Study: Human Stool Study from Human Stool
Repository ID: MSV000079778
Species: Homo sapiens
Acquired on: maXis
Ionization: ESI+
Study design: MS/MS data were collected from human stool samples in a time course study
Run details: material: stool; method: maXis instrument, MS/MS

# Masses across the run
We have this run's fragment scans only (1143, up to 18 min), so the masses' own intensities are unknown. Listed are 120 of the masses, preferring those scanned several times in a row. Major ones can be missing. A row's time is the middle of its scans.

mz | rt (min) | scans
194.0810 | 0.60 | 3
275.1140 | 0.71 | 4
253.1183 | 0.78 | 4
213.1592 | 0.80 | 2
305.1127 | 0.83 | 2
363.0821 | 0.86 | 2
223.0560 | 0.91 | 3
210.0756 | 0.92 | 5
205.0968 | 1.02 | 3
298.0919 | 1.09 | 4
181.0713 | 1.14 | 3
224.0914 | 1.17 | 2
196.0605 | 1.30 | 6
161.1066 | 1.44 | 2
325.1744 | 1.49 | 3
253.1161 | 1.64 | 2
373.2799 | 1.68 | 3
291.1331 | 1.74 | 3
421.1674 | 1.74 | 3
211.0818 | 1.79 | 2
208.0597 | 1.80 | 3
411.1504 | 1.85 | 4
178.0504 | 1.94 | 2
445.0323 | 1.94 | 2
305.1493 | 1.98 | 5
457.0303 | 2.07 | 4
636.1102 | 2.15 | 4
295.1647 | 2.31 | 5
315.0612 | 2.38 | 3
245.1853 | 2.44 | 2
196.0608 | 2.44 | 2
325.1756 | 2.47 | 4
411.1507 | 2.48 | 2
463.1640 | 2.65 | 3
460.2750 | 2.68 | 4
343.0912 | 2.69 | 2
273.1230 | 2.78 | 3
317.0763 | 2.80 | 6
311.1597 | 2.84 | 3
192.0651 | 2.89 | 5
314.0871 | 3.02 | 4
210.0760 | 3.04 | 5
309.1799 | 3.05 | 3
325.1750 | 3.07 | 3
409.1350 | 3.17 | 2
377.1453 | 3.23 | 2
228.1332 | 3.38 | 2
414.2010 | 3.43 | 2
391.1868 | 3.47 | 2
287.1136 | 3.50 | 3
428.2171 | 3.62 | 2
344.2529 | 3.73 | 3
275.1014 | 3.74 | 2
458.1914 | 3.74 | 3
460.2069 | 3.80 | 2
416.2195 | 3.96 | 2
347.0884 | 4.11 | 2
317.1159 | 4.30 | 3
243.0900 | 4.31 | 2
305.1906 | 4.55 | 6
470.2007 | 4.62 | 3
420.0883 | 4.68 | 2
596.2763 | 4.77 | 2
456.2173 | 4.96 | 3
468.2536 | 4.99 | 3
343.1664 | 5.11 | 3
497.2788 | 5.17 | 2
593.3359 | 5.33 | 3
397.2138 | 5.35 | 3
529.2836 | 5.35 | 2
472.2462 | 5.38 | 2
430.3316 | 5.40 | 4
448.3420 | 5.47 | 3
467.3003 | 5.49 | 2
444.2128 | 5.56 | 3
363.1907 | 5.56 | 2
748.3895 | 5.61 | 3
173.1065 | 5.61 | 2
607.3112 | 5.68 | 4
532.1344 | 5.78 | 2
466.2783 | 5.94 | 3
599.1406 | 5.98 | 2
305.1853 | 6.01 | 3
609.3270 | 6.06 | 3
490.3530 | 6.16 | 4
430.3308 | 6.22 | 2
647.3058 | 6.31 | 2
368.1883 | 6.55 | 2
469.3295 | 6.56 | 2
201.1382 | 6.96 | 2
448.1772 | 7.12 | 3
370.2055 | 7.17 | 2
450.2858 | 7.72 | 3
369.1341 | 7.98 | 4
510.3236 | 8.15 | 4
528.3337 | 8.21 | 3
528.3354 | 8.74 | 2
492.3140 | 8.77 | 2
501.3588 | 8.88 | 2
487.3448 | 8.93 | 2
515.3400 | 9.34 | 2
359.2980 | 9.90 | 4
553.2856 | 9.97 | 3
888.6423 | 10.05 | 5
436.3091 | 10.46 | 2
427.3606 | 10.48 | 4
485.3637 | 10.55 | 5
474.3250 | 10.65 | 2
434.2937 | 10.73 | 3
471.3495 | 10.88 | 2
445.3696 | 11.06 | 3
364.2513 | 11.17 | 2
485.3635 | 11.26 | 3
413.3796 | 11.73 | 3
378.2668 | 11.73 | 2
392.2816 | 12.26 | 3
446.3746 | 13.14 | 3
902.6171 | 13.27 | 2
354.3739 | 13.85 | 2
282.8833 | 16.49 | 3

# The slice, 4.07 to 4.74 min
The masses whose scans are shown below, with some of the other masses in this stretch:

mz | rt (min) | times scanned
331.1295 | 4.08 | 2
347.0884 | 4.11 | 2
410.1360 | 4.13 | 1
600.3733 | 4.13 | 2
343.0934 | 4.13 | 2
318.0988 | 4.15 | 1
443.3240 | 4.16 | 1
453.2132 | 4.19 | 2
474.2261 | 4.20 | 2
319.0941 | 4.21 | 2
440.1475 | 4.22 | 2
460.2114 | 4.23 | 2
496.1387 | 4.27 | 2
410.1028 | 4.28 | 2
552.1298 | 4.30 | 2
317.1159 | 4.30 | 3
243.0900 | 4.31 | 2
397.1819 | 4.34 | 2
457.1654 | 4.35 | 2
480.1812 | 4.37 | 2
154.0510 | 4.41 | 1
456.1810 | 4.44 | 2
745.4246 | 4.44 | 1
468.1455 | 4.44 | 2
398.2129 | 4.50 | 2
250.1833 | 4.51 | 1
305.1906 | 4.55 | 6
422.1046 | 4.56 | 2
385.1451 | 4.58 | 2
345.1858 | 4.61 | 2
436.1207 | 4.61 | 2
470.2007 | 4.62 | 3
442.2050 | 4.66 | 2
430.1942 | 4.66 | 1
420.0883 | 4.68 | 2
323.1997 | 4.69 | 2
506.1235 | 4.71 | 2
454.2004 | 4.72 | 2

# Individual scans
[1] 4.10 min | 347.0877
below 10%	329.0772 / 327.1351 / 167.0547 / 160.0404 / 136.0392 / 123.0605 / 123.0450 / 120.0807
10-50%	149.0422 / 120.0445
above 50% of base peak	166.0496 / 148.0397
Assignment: Ion C16H15N2O7+, likely [M+H]+ of C16H14N2O7; structure open. Confidence 0.96.
Annotated peaks:
- 329.0772 C16H13N2O6+ (H2O lost)
- 166.0496 C8H8NO3+
- 148.0397 C8H6NO2+
- 120.0445 C7H6NO+

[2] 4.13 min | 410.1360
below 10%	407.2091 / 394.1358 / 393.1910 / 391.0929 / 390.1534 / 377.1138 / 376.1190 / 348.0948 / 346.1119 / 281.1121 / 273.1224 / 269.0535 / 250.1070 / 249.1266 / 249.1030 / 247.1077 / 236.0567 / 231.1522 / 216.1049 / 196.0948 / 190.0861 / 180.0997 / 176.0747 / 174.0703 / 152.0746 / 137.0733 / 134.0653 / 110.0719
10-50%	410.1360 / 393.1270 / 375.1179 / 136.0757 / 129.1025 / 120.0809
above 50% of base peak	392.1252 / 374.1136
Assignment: Best ion formula, uncertain: C21H20N3O6+. Confidence 0.60.
Annotated peaks:
- 410.1360 precursor
- 392.1252 C21H18N3O5+ (H2O lost)
- 374.1136 C21H16N3O4+ (2 H2O lost)
- 273.1224 C15H17N2O3+
- 269.0535 C14H9N2O4+
- 250.1070 C13H16NO4+
- 249.1266 C18H17O+
- 249.1030 C16H13N2O+
- 247.1077 C13H15N2O3+
- 236.0567 C11H10NO5+
- 190.0861 C11H12NO2+
- 136.0757 C8H10NO+
- 120.0809 C8H10N+
- 110.0719 C5H8N3+

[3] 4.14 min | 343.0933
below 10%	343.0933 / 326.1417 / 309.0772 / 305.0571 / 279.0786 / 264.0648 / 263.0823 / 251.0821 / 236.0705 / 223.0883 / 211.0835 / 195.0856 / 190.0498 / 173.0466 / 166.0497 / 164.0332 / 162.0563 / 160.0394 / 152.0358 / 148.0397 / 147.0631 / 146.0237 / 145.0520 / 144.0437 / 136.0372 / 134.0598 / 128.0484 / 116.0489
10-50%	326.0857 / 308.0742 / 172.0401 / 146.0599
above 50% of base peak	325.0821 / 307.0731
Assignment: Ion C17H15N2O6+, likely [M+H]+ of C17H14N2O6; structure open. This scan alone may not settle the call. Confidence 0.79.
Annotated peaks:
- 343.0933 precursor
- 325.0821 C17H13N2O5+ (H2O lost)
- 307.0731 C17H11N2O4+ (2 H2O lost)
- 223.0883 C14H11N2O+
- 172.0401 C10H6NO2+
- 162.0563 C9H8NO2+
- 160.0394 C9H6NO2+
- 146.0599 C9H8NO+

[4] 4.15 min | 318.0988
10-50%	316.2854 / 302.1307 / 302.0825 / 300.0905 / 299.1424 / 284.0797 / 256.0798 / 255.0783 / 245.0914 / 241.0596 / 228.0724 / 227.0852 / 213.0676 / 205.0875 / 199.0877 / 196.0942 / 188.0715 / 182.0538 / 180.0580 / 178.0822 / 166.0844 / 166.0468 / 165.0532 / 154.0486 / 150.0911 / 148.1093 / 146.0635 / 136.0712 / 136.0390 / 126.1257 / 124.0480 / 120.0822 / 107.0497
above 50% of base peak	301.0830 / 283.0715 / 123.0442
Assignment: Ion formula C16H16NO6+; adduct and structure open. This scan alone may not settle the call. Much of the strong signal is not assigned to this ion.

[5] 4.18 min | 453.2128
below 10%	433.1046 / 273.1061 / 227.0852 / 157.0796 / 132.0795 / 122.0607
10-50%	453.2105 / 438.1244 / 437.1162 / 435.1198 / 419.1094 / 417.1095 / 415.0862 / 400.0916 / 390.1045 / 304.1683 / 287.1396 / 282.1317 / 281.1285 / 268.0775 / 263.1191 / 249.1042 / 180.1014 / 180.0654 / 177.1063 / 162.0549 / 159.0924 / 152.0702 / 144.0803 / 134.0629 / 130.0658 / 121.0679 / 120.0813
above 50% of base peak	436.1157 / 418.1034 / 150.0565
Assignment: Best ion formula, uncertain: C24H29N4O5+. This scan alone may not settle the call.

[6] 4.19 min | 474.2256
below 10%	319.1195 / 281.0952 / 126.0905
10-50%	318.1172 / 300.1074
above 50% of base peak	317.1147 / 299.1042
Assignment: Best ion formula, uncertain: C24H32N3O7+. Confidence 0.73.

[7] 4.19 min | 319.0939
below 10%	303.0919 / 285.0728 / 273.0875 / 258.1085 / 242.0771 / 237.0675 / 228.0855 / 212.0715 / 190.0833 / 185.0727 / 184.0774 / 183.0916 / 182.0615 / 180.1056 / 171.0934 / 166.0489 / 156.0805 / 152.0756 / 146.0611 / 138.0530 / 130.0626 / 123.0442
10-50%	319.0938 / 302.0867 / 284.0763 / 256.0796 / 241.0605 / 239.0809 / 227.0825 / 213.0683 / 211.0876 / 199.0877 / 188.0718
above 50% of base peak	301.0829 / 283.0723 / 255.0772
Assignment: Ion C15H15N2O6+, likely [M+H]+ of C15H14N2O6; structure open. Confidence 0.97.
Annotated peaks:
- 319.0938 precursor
- 301.0829 C15H13N2O5+ (H2O lost)
- 283.0723 C15H11N2O4+ (2 H2O lost)
- 273.0875 C14H13N2O4+ (CH2O2 lost)
- 255.0772 C14H11N2O3+ (CH2O2 + H2O lost)
- 241.0605 C13H9N2O3+ (C2H6O3 lost)
- 239.0809 C14H11N2O2+ (CH4O4 lost)
- 227.0825 C13H11N2O2+ (C2H4O4 lost)
- 212.0715 C13H10NO2+
- 211.0876 C13H11N2O+
- 199.0877 C12H11N2O+
- 188.0718 C11H10NO2+
- 185.0727 C11H9N2O+
- 184.0774 C12H10NO+
- 171.0934 C11H11N2+
- 146.0611 C9H8NO+
- 123.0442 C7H7O2+

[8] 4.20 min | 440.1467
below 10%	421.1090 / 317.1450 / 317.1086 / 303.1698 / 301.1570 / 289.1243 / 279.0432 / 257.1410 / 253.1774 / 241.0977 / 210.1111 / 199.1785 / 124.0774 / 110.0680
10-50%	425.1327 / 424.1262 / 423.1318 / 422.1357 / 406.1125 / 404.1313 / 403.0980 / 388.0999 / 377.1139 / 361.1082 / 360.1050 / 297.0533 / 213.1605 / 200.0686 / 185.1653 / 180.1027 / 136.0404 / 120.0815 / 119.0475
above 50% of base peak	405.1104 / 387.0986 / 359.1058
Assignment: Ion C22H22N3O7+, likely [M+H]+ of C22H21N3O7; structure open. Confidence 0.73.
Annotated peaks:
- 422.1357 C22H20N3O6+ (H2O lost)
- 405.1104 C22H17N2O6+ (H2O + NH3 lost)
- 387.0986 C22H15N2O5+ (2 H2O + NH3 lost)
- 377.1139 C21H17N2O5+ (CH5NO2 lost)
- 360.1050 C18H18NO7+ (C4H4N2 lost)
- 359.1058 C21H15N2O4+
- 289.1243 C20H17O2+
- 241.0977 C14H13N2O2+
- 210.1111 C11H16NO3+
- 180.1027 C10H14NO2+
- 136.0404 C7H6NO2+
- 124.0774 C7H10NO+
- 120.0815 C8H10N+

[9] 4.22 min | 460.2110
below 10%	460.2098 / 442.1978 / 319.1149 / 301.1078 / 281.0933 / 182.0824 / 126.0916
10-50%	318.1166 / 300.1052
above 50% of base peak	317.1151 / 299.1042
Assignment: Best ion formula, uncertain: C23H30N3O7+. Confidence 0.73.

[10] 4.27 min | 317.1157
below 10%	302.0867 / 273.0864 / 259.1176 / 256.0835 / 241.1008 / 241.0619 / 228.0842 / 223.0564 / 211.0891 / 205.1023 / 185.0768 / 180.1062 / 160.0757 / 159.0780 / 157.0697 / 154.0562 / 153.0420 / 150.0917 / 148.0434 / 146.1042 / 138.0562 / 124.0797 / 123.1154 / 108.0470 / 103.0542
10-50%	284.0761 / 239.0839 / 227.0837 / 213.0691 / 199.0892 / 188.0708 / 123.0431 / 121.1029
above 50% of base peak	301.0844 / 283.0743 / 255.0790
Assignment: Reads as metal adduct ion. Confidence 0.54.

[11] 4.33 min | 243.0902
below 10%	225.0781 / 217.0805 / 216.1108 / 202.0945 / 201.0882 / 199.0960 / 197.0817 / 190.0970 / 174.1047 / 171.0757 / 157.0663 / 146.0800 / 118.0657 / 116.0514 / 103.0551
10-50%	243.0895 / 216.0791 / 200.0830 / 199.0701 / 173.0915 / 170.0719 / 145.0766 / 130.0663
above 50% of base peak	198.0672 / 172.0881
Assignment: C12H10N4O2, seen as [M+H]+; assigned to lumichrome, Cc1cc2nc3[nH]c(=O)[nH]c(=O)c3nc2cc1C. Confidence 0.93. Likely class: Pteridines and derivatives.
Ranked candidates for C12H10N4O2 [M+H]+:
- lumichrome, Cc1cc2nc3[nH]c(=O)[nH]c(=O)c3nc2cc1C: 0.93
- other: 0.07
Annotated peaks:
- 243.0895 precursor
- 216.0791 C11H10N3O2+ (HCN lost)
- 200.0830 C11H10N3O+ (HNCO lost)
- 198.0672 C11H8N3O+ (CH3NO lost)
- 197.0817 C11H9N4+ (CH2O2 lost)
- 172.0881 C10H10N3+ (C2HNO2 lost)
- 170.0719 C10H8N3+ (C2H3NO2 lost)
- 145.0766 C9H9N2+ (C3H2N2O2 lost)
- 130.0663 C9H8N+
- 118.0657 C8H8N+
- 103.0551 C8H7+

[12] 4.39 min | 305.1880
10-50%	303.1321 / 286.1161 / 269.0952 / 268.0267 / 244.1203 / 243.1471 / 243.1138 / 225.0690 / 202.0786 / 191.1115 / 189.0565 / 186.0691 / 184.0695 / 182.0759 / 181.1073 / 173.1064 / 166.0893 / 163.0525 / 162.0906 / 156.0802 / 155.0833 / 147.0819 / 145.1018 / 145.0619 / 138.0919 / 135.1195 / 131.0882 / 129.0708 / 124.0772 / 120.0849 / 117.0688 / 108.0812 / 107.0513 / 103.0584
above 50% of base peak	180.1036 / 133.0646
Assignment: Best ion formula, uncertain: C17H25N2O3+. This scan alone may not settle the call. Confidence 0.59.
Annotated peaks:
- 243.1471 C15H19N2O+ (C2H6O2 lost)
- 243.1138 C14H15N2O2+
- 189.0565 C11H9O3+
- 180.1036 C10H14NO2+
- 173.1064 C11H13N2+
- 163.0525 C13H7+
- 162.0906 C10H12NO+
- 156.0802 C11H10N+
- 155.0833 C7H11N2O2+
- 147.0819 C10H11O+
- 145.1018 C11H13+
- 145.0619 C5H9N2O3+
- 138.0919 C8H12NO+
- 133.0646 C9H9O+
- 129.0708 C10H9+
- 124.0772 C7H10NO+
- 117.0688 C9H9+
- 108.0812 C7H10N+

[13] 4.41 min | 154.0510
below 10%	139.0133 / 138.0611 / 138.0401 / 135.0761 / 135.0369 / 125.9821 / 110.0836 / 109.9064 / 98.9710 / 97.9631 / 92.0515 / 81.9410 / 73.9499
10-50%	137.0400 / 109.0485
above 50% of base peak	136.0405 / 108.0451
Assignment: Ion C7H8NO3+, likely [M+H]+ of C7H7NO3; structure open. This scan alone may not settle the call. Confidence 0.76.
Ranked candidates for C7H7NO3 [M+H]+:
- 3-Hydroxyanthranilic acid, Nc1c(O)cccc1C(=O)O: 0.11
- other: 0.89
Annotated peaks:
- 136.0405 C7H6NO2+ (H2O lost)
- 108.0451 C6H6NO+ (CH2O2 lost)

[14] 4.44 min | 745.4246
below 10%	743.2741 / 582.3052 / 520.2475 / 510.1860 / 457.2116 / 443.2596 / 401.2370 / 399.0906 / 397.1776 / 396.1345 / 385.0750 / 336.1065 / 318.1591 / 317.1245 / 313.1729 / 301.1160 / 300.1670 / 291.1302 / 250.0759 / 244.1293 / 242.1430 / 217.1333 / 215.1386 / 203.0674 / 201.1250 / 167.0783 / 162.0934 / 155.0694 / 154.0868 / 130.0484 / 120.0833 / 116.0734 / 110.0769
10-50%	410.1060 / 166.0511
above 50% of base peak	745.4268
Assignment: Best ion formula, uncertain: C32H66NaO17+. This scan alone may not settle the call.

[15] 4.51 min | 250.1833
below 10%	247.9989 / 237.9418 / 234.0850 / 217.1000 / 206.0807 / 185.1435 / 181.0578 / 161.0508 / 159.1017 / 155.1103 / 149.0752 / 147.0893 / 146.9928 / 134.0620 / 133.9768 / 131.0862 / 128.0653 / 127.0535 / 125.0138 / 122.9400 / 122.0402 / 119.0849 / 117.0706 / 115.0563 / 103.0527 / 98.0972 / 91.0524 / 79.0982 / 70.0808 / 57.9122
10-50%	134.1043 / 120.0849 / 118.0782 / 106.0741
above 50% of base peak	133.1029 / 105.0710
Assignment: Best ion formula, uncertain: C15H24NO2+. This scan alone may not settle the call. Confidence 0.80.
Annotated peaks:
- 133.1029 C10H13+
- 131.0862 C10H11+
- 127.0535 C10H7+
- 119.0849 C9H11+
- 117.0706 C9H9+
- 105.0710 C8H9+
- 103.0527 C8H7+
- 98.0972 C6H12N+
- 91.0524 C7H7+

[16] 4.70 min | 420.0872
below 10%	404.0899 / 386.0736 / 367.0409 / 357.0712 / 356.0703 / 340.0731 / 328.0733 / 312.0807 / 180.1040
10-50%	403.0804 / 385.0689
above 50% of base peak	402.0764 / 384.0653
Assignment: Best ion formula, uncertain: C21H14N3O7+. This scan alone may not settle the call. Confidence 0.70.
Annotated peaks:
- 402.0764 C21H12N3O6+ (H2O lost)

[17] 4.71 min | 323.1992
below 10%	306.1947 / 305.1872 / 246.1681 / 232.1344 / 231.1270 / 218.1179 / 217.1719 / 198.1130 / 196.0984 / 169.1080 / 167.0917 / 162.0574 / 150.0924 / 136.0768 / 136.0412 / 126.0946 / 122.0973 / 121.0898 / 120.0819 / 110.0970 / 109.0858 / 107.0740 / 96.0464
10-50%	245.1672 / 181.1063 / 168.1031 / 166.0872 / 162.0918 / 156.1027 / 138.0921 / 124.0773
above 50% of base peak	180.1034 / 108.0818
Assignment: Best ion formula, uncertain: C17H27N2O4+. Confidence 0.64.
Annotated peaks:
- 245.1672 C15H21N2O+ (C2H6O3 lost)
- 232.1344 C14H18NO2+ (C3H9NO2 lost)
- 218.1179 C13H16NO2+
- 198.1130 C10H16NO3+
- 180.1034 C10H14NO2+
- 168.1031 C9H14NO2+
- 166.0872 C9H12NO2+
- 162.0918 C10H12NO+
- 156.1027 C8H14NO2+
- 150.0924 C9H12NO+
- 138.0921 C8H12NO+
- 124.0773 C7H10NO+
- 120.0819 C8H10N+
- 110.0970 C7H12N+
- 108.0818 C7H10N+

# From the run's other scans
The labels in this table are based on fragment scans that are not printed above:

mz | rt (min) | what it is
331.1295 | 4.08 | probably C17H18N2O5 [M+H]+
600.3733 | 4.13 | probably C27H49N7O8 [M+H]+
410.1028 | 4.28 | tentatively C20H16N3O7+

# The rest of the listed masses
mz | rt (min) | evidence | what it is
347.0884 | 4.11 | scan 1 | probably C16H14N2O7 [M+H]+
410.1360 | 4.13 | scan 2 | tentatively C21H20N3O6+
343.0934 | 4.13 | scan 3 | probably C17H14N2O6 [M+H]+
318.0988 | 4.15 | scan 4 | probably C16H16NO6+ (the spectrum may be mixed)
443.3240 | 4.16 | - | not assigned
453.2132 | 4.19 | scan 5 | tentatively C24H29N4O5+
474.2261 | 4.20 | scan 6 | tentatively C24H32N3O7+
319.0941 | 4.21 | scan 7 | probably C15H14N2O6 [M+H]+
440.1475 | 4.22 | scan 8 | probably C22H21N3O7 [M+H]+
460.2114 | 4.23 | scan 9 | tentatively C23H30N3O7+
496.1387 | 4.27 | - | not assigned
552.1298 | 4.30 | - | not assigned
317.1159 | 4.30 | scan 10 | probably a metal adduct ion
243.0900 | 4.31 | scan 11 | lumichrome, C12H10N4O2 [M+H]+
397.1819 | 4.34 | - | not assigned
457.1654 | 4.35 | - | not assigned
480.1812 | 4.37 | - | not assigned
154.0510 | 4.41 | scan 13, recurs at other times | probably C7H7NO3 [M+H]+ (perhaps background, or a peak's tail)
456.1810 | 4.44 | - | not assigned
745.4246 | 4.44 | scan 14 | tentatively C32H66NaO17+
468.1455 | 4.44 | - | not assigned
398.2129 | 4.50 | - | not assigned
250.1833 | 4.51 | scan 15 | tentatively C15H24NO2+
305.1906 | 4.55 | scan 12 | tentatively C17H25N2O3+
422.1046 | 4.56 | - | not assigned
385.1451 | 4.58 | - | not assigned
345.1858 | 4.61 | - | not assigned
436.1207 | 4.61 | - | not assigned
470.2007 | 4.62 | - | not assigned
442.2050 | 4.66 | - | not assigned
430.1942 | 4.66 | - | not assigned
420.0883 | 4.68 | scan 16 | tentatively C21H14N3O7+
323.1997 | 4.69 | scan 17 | tentatively C17H27N2O4+
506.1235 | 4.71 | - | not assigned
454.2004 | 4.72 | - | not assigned